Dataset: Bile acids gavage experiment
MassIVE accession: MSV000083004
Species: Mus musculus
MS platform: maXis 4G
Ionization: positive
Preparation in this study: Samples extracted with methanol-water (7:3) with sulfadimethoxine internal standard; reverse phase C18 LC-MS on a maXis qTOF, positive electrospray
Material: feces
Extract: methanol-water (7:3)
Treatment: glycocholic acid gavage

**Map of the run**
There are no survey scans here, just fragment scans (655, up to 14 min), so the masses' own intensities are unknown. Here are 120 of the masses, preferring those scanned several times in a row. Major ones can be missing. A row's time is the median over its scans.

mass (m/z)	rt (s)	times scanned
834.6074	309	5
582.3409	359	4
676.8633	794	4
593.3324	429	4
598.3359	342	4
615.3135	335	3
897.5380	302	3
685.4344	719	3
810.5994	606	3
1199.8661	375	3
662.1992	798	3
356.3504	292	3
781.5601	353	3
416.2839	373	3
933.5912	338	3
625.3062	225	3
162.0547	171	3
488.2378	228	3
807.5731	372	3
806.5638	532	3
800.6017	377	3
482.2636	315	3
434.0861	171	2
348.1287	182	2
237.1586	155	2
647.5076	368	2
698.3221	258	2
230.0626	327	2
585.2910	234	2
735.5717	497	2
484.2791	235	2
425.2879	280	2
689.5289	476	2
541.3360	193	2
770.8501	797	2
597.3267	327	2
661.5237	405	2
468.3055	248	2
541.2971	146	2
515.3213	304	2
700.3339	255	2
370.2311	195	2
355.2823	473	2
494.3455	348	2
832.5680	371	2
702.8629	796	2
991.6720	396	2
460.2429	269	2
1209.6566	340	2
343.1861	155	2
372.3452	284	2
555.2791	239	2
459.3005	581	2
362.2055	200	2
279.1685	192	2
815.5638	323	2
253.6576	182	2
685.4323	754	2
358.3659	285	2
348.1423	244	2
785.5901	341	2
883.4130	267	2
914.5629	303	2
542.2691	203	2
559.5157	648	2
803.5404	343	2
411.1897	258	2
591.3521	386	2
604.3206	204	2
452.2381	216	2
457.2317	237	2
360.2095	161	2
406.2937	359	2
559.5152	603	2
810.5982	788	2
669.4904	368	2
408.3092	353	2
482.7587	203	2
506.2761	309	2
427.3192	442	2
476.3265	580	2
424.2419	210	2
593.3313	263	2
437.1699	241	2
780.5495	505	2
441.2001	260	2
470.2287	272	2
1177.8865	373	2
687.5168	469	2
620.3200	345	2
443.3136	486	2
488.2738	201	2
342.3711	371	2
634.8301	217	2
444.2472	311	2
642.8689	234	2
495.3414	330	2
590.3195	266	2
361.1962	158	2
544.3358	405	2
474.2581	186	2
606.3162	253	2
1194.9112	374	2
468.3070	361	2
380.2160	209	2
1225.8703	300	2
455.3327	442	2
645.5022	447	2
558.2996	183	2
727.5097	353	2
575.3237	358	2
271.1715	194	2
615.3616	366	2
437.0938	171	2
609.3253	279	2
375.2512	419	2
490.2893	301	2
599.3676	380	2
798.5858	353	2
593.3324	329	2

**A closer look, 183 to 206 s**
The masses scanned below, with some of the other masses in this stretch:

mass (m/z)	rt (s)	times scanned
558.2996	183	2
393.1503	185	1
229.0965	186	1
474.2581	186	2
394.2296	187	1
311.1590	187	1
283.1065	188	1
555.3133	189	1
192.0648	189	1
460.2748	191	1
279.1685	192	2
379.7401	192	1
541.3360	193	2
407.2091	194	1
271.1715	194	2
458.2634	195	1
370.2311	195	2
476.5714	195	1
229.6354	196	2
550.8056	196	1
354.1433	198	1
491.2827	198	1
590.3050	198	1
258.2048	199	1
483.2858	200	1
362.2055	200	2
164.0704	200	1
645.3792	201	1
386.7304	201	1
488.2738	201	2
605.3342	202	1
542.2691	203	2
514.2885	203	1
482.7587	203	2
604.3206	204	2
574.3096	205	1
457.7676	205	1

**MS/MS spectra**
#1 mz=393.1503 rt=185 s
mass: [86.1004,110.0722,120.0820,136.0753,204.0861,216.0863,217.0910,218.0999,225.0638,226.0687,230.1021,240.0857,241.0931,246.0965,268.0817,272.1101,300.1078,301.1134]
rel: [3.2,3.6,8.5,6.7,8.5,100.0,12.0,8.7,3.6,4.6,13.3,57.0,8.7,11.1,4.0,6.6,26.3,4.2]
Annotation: Tentatively COC(=O)NC(C(=O)OC)C(O)Cc1c(C)nc2n(C)c3nc[nH]c3c(=O)n12 (C16H20N6O6, [M+H]+). Likely class: Carboxylic acids and derivatives.
Ranked candidates for C16H20N6O6 [M+H]+: 0.63 COC(=O)NC(C(=O)OC)C(O)Cc1c(C)nc2n(C)c3nc[nH]c3c(=O)n12 | 0.03 COC(=O)NC(CC(O)c1c(C)nc2n(C)c3nc[nH]c3c(=O)n12)C(=O)OC (in silico) | 0.34 other
Peaks: 120.0820 C8H10N+ | 136.0753 C8H10NO+ | 204.0861 C8H14NO5+ loss of C8H7N5O | 216.0863 C9H14NO5+ loss of C7H7N5O | 230.1021 C10H16NO5+ loss of C6H5N5O | 241.0931 C9H13N4O4+ loss of C7H8N2O2

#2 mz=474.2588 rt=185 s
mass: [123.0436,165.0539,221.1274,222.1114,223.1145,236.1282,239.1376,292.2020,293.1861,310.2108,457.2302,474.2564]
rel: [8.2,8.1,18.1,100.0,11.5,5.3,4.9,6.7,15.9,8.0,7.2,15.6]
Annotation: Likely formula C25H35N3O6 ([M+H]+, ion C25H36N3O6+). Likely class: Phenols.
Ranked candidates for C25H35N3O6 [M+H]+: 0.25 Di-dihydrocaffeoyl spermidine, O=C(CCc1ccc(O)c(O)c1)NCCCCNCCCNC(=O)CCc1ccc(O)c(O)c1 | 0.20 NCCCCN(CCCNC(=O)CCc1ccc(O)c(O)c1)C(=O)CCc1ccc(O)c(O)c1 | 0.17 NCCCN(CCCCNC(=O)CCc1ccc(O)c(O)c1)C(=O)CCc1ccc(O)c(O)c1 | 0.38 other
Peaks: 123.0436 C7H7O2+ | 221.1274 C12H17N2O2+ | 222.1114 C12H16NO3+ | 236.1282 C13H18NO3+ | 292.2020 C16H26N3O2+ loss of C9H10O4 | 293.1861 C16H25N2O3+ loss of C9H11NO3 | 474.2564 C25H36N3O6+ precursor

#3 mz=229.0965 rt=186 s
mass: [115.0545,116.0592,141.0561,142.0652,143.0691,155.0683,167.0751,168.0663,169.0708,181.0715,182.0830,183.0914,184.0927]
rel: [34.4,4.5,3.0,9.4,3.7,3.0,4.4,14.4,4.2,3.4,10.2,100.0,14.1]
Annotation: Likely CC1=NC(C(=O)O)Cc2c1[nH]c1ccccc21 (C13H12N2O2, [M+H]+).
Ranked candidates for C13H12N2O2 [M+H]+: 0.71 CC1=NC(C(=O)O)Cc2c1[nH]c1ccccc21 | 0.29 other
Peaks: 115.0545 C9H7+ loss of C4H6N2O2 | 142.0652 C10H8N+ loss of C3H5NO2 | 182.0830 C12H10N2+• | 183.0914 C12H11N2+ loss of CH2O2

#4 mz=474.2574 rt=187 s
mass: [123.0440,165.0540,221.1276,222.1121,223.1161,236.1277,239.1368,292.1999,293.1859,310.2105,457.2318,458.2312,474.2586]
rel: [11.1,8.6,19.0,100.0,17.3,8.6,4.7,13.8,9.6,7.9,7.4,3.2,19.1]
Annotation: Likely formula C25H35N3O6 ([M+H]+, ion C25H36N3O6+). Likely class: Phenols. This scan alone may not settle the call.
Ranked candidates for C25H35N3O6 [M+H]+: 0.20 Di-dihydrocaffeoyl spermidine, O=C(CCc1ccc(O)c(O)c1)NCCCCNCCCNC(=O)CCc1ccc(O)c(O)c1 | 0.16 NCCCCN(CCCNC(=O)CCc1ccc(O)c(O)c1)C(=O)CCc1ccc(O)c(O)c1 | 0.14 NCCCN(CCCCNC(=O)CCc1ccc(O)c(O)c1)C(=O)CCc1ccc(O)c(O)c1 | 0.50 other
Peaks: 123.0440 C7H7O2+ | 165.0540 C9H9O3+ | 221.1276 C12H17N2O2+ | 222.1121 C12H16NO3+ | 236.1277 C13H18NO3+ | 293.1859 C16H25N2O3+ loss of C9H11NO3 | 457.2318 C25H33N2O6+ loss of NH3 | 474.2586 C25H36N3O6+ precursor

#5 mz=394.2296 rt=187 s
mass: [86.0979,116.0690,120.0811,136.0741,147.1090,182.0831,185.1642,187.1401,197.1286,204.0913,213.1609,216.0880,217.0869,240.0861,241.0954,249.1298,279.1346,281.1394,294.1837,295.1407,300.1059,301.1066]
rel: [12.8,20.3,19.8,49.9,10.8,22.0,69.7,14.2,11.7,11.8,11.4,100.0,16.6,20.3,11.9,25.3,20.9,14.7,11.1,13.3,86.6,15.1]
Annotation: Small ions: 120.0811 C8H10N+. Possible markers: 120.0811 (phenylalanine immonium).

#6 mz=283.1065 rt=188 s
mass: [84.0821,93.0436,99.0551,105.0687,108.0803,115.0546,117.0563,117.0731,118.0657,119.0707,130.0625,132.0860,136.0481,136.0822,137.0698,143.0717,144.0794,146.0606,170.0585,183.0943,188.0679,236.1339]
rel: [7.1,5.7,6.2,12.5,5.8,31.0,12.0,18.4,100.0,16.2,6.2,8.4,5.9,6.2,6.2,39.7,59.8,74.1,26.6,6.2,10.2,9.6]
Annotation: Likely formula C16H14N2O3 ([M+H]+, ion C16H15N2O3+).
Ranked candidates for C16H14N2O3 [M+H]+: 0.07 O=C(O)c1ccc(=O)n(CCc2c[nH]c3ccccc23)c1 | 0.07 O=C(O)C(Cc1c[nH]c2ccccc12)N=Cc1ccco1 | 0.86 other
Peaks: 99.0551 C4H7N2O+ loss of C12H8O2 | 108.0803 C7H10N+ loss of C9H5NO3 | 115.0546 C9H7+ loss of C7H8N2O3 | 118.0657 C8H8N+ loss of C8H7NO3 | 146.0606 C9H8NO+ loss of C7H7NO2

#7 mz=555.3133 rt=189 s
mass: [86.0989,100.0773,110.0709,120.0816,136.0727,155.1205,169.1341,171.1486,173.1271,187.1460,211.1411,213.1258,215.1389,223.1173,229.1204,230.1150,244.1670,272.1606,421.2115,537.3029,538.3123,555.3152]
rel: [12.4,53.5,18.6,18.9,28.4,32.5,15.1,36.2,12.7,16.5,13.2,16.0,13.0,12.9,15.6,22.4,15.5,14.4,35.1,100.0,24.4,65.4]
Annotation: Small ions: 120.0816 C8H10N+, 110.0709 C5H8N3+. Possible markers: 120.0816 (phenylalanine immonium), 110.0709 (histidine immonium).

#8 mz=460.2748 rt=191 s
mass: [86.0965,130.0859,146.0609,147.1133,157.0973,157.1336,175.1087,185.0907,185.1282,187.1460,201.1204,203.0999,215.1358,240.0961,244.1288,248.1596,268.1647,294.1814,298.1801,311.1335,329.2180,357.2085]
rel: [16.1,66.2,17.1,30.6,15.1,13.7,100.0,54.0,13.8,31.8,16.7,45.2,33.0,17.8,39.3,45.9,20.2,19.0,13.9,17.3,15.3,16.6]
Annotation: Small ions: 86.0965 C5H12N+. Possible markers: 86.0965 (leucine or isoleucine immonium).

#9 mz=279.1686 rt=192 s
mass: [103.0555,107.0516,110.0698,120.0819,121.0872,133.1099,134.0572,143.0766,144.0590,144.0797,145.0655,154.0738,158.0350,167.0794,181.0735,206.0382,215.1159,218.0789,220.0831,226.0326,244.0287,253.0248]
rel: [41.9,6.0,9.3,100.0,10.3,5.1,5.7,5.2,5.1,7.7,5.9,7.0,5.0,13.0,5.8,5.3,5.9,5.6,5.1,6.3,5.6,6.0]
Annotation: Likely formula C15H22N2O3 ([M+H]+, ion C15H23N2O3+). Likely class: Carboxylic acids and derivatives.
Peaks: 103.0555 C8H7+ loss of C7H16N2O3 | 120.0819 C8H10N+ loss of C7H13NO3 | 145.0655 C10H9O+ loss of C5H14N2O2

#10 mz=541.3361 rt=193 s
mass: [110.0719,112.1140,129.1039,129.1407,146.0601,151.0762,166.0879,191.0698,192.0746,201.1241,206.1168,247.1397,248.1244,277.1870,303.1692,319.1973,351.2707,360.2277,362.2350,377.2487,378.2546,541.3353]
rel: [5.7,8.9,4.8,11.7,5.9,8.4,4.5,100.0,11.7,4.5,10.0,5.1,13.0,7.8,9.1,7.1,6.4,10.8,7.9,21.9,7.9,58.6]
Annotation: Ion formula probably C30H45N4O5+. This scan alone may not settle the call.
Peaks: 110.0719 C5H8N3+ | 146.0601 C9H8NO+ | 151.0762 C9H11O2+ | 191.0698 C11H11O3+ | 201.1241 C9H17N2O3+ | 247.1397 C9H19N4O4+ | 248.1244 C9H18N3O5+ | 277.1870 C11H25N4O4+ | 303.1692 C17H23N2O3+ | 319.1973 C13H27N4O5+ | 351.2707 C25H35O+ loss of C5H10N4O4 | 360.2277 C20H30N3O3+ loss of C10H15NO2 | 362.2350 C21H32NO4+ loss of C9H13N3O | 377.2487 C26H33O2+ loss of C4H12N4O3 | 541.3353 C30H45N4O5+ precursor

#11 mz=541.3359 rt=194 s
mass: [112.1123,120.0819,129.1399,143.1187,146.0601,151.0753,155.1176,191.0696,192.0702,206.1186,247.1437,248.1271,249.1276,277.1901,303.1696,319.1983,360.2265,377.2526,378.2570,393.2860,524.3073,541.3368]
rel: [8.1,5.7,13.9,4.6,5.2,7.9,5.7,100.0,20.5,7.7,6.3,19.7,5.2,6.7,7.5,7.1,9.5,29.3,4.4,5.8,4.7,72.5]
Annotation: Likely formula C30H44N4O5 ([M+H]+, ion C30H45N4O5+).
Peaks: 112.1123 C7H14N+ | 120.0819 C8H10N+ | 129.1399 C7H17N2+ | 143.1187 C7H15N2O+ | 146.0601 C9H8NO+ | 151.0753 C9H11O2+ | 155.1176 C8H15N2O+ | 206.1186 C12H16NO2+ | 247.1437 C14H19N2O2+ | 277.1901 C16H25N2O2+ | 303.1696 C17H23N2O3+ | 319.1983 C13H27N4O5+ | 360.2265 C20H30N3O3+ loss of C10H15NO2 | 393.2860 C21H37N4O3+ loss of C9H8O2 | 541.3368 C30H45N4O5+ precursor

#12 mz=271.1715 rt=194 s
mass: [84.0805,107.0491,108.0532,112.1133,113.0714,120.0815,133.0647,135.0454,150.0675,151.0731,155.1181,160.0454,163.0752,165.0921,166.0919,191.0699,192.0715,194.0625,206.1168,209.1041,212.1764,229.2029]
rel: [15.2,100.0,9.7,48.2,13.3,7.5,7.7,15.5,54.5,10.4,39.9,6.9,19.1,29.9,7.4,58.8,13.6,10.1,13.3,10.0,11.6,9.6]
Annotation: Small ions: 112.1133 C7H14N+.

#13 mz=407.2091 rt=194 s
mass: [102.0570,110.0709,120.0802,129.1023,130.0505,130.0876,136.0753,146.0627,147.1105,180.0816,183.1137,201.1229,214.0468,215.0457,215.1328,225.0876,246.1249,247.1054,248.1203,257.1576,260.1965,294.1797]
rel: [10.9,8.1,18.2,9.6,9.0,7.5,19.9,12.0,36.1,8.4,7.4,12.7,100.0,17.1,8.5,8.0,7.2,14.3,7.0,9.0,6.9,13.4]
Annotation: Small ions: 130.0876 C6H12NO2+, 130.0505 C5H8NO3+, 110.0709 C5H8N3+.

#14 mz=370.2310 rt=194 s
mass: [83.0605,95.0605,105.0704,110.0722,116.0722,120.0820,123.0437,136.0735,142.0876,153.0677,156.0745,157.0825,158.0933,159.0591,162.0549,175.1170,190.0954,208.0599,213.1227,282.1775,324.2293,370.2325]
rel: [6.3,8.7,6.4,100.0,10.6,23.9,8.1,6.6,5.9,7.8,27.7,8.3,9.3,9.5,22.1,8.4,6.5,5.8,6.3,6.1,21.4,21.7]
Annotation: Ion formula probably C18H32N3O5+. This scan alone may not settle the call.
Peaks: 83.0605 C4H7N2+ | 95.0605 C5H7N2+ | 105.0704 C8H9+ | 110.0722 C5H8N3+ | 120.0820 C8H10N+ | 123.0437 C7H7O2+ | 142.0876 C7H12NO2+ | 158.0933 C6H12N3O2+ | 162.0549 C9H8NO2+ | 213.1227 C10H17N2O3+ loss of C8H15NO2 | 324.2293 C17H30N3O3+ loss of CH2O2 | 370.2325 C18H32N3O5+ precursor

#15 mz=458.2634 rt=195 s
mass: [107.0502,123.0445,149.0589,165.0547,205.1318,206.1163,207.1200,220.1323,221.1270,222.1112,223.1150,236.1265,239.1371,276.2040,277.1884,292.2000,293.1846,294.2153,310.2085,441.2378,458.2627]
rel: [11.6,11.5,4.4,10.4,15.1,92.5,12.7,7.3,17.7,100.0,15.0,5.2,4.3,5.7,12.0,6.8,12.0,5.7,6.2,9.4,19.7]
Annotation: Likely formula C25H35N3O5 ([M+H]+, ion C25H36N3O5+). Likely class: Phenols.
Peaks: 107.0502 C7H7O+ | 123.0445 C7H7O2+ | 165.0547 C9H9O3+ | 220.1323 C13H18NO2+ | 293.1846 C16H25N2O3+ loss of C9H11NO2 | 441.2378 C25H33N2O5+ loss of NH3 | 458.2627 C25H36N3O5+ precursor

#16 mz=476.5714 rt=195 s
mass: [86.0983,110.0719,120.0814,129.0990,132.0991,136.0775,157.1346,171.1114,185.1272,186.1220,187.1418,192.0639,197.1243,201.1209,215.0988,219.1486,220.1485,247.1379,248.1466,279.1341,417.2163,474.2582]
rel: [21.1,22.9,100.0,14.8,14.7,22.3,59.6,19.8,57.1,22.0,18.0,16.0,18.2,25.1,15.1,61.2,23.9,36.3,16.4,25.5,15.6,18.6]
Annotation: Small ions: 157.1346 C8H17N2O+, 120.0814 C8H10N+. Possible markers: 120.0814 (phenylalanine immonium).

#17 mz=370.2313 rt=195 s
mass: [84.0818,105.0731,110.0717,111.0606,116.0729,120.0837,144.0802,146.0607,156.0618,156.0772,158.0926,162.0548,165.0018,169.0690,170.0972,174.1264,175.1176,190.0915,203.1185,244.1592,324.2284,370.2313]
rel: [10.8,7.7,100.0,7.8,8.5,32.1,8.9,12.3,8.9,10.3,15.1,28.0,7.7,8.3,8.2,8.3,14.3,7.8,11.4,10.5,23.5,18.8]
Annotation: Ion formula probably C18H32N3O5+. This scan alone may not settle the call.
Peaks: 84.0818 C5H10N+ | 110.0717 C5H8N3+ | 144.0802 C10H10N+ | 146.0607 C9H8NO+ | 156.0772 C6H10N3O2+ | 158.0926 C6H12N3O2+ | 162.0548 C9H8NO2+ | 170.0972 C12H12N+ | 203.1185 C12H15N2O+ | 244.1592 C15H20N2O+• | 324.2284 C17H30N3O3+ loss of CH2O2 | 370.2313 C18H32N3O5+ precursor

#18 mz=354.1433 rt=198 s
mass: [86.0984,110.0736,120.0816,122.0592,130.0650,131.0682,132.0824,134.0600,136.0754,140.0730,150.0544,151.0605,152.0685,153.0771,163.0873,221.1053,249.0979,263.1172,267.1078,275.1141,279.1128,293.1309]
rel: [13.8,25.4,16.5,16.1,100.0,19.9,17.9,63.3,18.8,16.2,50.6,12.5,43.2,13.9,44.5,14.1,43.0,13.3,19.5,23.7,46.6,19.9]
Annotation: Ion formula probably C19H20N3O4+.
Ranked candidates for C19H19N3O4 [M+H]+: 0.10 Cc1ncc(CO)c(C2NC(C(=O)O)Cc3c2[nH]c2ccccc32)c1O | 0.05 Cc1ncc(CO)c(C=NC(Cc2c[nH]c3ccccc23)C(=O)O)c1O | 0.85 other
Peaks: 120.0816 C8H10N+ | 122.0592 C7H8NO+ | 130.0650 C9H8N+ | 134.0600 C8H8NO+ | 136.0754 C8H10NO+ | 150.0544 C8H8NO2+ | 163.0873 C9H11N2O+ loss of C10H9NO3 | 221.1053 C12H15NO3+• | 263.1172 C17H15N2O+ loss of C2H5NO3 | 275.1141 C15H17NO4+• | 279.1128 C17H15N2O2+ loss of C2H5NO2 | 293.1309 C18H17N2O2+ loss of CH3NO2

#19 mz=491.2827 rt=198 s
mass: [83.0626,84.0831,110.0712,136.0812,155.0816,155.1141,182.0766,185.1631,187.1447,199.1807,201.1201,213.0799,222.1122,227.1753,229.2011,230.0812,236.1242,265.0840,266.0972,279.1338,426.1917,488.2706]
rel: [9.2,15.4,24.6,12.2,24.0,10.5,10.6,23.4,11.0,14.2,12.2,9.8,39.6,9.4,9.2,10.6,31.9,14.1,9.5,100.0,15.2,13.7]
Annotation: Unassigned.

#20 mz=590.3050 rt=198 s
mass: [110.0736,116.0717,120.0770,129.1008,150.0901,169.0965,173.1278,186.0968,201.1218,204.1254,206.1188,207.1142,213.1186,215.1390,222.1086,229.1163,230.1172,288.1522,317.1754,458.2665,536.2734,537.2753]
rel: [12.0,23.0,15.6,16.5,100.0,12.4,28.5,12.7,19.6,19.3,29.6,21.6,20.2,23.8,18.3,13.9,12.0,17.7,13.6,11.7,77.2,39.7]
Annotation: Losses from the precursor: C5H8O4 to 458.2665. Small ions: 116.0717 C5H10NO2+.

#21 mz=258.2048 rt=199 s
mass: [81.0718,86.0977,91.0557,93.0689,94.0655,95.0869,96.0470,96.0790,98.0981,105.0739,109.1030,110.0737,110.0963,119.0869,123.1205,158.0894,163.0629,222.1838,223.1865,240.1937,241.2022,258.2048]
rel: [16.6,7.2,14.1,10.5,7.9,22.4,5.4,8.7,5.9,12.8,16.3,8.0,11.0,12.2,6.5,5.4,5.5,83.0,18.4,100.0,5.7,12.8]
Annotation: Ion formula probably C14H28NO3+. This scan alone may not settle the call.

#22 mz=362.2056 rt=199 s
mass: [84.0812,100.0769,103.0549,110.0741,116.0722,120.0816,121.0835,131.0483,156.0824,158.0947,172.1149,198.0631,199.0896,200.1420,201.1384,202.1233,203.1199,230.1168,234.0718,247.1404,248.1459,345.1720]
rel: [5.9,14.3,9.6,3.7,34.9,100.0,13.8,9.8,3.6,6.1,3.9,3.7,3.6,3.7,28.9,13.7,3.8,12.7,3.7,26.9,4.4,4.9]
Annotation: [M+H]+ of C19H27N3O4; a weak lead is Val-Phe-Pro, CC(C)C(N)C(=O)NC(Cc1ccccc1)C(=O)N1CCCC1C(=O)O or something close to it. Likely class: Carboxylic acids and derivatives.
Ranked candidates for C19H27N3O4 [M+H]+: 0.07 Val-Phe-Pro, CC(C)C(N)C(=O)NC(Cc1ccccc1)C(=O)N1CCCC1C(=O)O | 0.05 Phe-Val-Pro, CC(C)C(NC(=O)C(N)Cc1ccccc1)C(=O)N1CCCC1C(=O)O | 0.88 other
Peaks: 84.0812 C5H10N+ | 100.0769 C5H10NO+ | 103.0549 C8H7+ | 120.0816 C8H10N+ | 201.1384 C13H17N2+ loss of C6H11NO4 | 202.1233 C13H16NO+ loss of C6H12N2O3 | 230.1168 C14H16NO2+ loss of C5H12N2O2

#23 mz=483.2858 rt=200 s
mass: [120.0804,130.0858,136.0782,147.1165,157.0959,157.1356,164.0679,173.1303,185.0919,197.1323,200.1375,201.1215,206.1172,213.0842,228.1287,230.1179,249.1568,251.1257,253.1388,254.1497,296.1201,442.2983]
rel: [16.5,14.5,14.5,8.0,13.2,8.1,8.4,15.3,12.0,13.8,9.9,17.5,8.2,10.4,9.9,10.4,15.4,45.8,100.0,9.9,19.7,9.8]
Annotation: Small ions: 147.1165 C11H15+, 120.0804 C8H10N+. Possible markers: 120.0804 (phenylalanine immonium).

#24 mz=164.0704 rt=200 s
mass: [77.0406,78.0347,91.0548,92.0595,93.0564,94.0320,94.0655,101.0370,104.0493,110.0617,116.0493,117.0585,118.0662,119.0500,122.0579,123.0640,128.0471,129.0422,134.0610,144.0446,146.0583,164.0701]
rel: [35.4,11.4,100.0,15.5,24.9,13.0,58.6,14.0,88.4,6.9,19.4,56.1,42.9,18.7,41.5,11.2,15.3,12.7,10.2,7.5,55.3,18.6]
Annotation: Ion formula C9H10NO2+; adduct and structure open.
Peaks: 78.0347 C5H4N+ loss of C4H6O2 | 91.0548 C7H7+ loss of C2H3NO2 | 94.0655 C6H8N+ loss of C3H2O2 | 104.0493 C7H6N+ loss of C2H4O2 | 116.0493 C8H6N+ loss of CH4O2 | 117.0585 C8H7N+• | 118.0662 C8H8N+ loss of CH2O2 | 119.0500 C8H7O+ loss of CH3NO | 134.0610 C8H8NO+ loss of CH2O | 164.0701 C9H10NO2+ precursor

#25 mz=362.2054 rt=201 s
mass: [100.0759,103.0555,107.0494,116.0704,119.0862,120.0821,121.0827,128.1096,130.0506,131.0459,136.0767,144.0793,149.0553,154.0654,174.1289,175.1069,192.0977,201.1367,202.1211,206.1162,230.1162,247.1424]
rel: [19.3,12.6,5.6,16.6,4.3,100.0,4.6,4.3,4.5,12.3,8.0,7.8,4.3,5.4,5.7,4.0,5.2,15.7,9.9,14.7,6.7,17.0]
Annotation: Ion formula probably C19H28N3O4+.
Ranked candidates for C19H27N3O4 [M+H]+: 0.14 Phe-Val-Pro, CC(C)C(NC(=O)C(N)Cc1ccccc1)C(=O)N1CCCC1C(=O)O | 0.05 Val-Phe-Pro, CC(C)C(N)C(=O)NC(Cc1ccccc1)C(=O)N1CCCC1C(=O)O | 0.81 other
Peaks: 100.0759 C5H10NO+ | 103.0555 C8H7+ | 107.0494 C7H7O+ | 116.0704 C5H10NO2+ | 119.0862 C9H11+ | 120.0821 C8H10N+ | 130.0506 C5H8NO3+ | 131.0459 C4H7N2O3+ | 136.0767 C8H10NO+ | 149.0553 C4H9N2O4+ | 154.0654 C11H8N+ | 174.1289 C12H16N+ loss of C7H12N2O4 | 175.1069 C7H15N2O3+ loss of C12H13NO | 192.0977 C6H14N3O4+ loss of C13H14

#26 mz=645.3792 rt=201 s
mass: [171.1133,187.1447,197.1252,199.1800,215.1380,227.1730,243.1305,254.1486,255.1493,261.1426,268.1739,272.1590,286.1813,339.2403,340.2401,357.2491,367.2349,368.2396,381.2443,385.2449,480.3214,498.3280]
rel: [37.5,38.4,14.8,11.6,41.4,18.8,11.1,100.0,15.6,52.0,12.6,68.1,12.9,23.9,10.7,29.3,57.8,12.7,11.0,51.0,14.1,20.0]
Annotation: Likely formula C29H52N6O10 ([M+H]+, ion C29H53N6O10+).
Peaks: 171.1133 C8H15N2O2+ | 187.1447 C9H19N2O2+ | 197.1252 C5H17N4O4+ | 199.1800 C11H23N2O+ | 243.1305 C6H19N4O6+ | 272.1590 C10H20N6O3+• | 286.1813 C18H24NO2+ | 340.2401 C21H30N3O+ | 357.2491 C17H33N4O4+ | 381.2443 C14H33N6O6+

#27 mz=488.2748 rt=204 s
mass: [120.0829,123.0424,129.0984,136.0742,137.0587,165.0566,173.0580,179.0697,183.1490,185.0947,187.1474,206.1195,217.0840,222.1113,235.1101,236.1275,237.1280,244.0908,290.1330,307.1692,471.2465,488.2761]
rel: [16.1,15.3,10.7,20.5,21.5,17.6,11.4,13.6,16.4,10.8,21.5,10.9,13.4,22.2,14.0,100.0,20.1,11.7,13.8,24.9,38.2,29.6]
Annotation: Ion formula probably C26H38N3O6+.
Peaks: 123.0424 C5H5N3O+• | 137.0587 C6H7N3O+• | 165.0566 C12H7N+• | 173.0580 C9H7N3O+• | 179.0697 C10H11O3+ | 183.1490 C10H19N2O+ | 185.0947 C11H11N3+• | 187.1474 C14H19+ | 217.0840 C11H11N3O2+• | 235.1101 C15H13N3+• | 236.1275 C13H18NO3+ | 307.1692 C21H23O2+ loss of C5H15N3O4 | 488.2761 C26H38N3O6+ precursor

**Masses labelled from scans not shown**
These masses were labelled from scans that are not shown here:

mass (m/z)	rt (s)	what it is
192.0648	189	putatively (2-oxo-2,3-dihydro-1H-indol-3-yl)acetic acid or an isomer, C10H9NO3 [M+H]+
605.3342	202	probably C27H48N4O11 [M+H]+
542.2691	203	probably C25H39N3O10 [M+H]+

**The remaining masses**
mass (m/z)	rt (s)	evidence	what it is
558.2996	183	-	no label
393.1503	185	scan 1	tentatively COC(=O)NC(C(=O)OC)C(O)Cc1c(C)nc2n(C)c3nc[nH]c3c(=O)n12, C16H20N6O6 [M+H]+
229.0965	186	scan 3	likely CC1=NC(C(=O)O)Cc2c1[nH]c1ccccc21, C13H12N2O2 [M+H]+
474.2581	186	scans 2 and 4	probably C25H35N3O6 [M+H]+
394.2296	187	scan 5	no label
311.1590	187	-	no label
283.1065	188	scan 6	probably C16H14N2O3 [M+H]+
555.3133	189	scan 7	no label
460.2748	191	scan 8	no label
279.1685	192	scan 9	probably C15H22N2O3 [M+H]+
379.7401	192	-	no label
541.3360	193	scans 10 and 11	probably C30H44N4O5 [M+H]+
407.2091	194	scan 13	no label
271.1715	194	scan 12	no label
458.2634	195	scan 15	probably C25H35N3O5 [M+H]+
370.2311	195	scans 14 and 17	tentatively C18H32N3O5+
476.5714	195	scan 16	no label
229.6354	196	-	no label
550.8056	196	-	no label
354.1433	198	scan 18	tentatively C19H20N3O4+
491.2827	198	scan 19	no label
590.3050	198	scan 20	no label
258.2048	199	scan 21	tentatively C14H28NO3+
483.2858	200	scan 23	no label
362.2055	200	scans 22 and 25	tentatively Val-Phe-Pro or an isomer, C19H27N3O4 [M+H]+
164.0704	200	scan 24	C9H10NO2+
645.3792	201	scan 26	probably C29H52N6O10 [M+H]+
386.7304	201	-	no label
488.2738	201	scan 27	tentatively C26H38N3O6+
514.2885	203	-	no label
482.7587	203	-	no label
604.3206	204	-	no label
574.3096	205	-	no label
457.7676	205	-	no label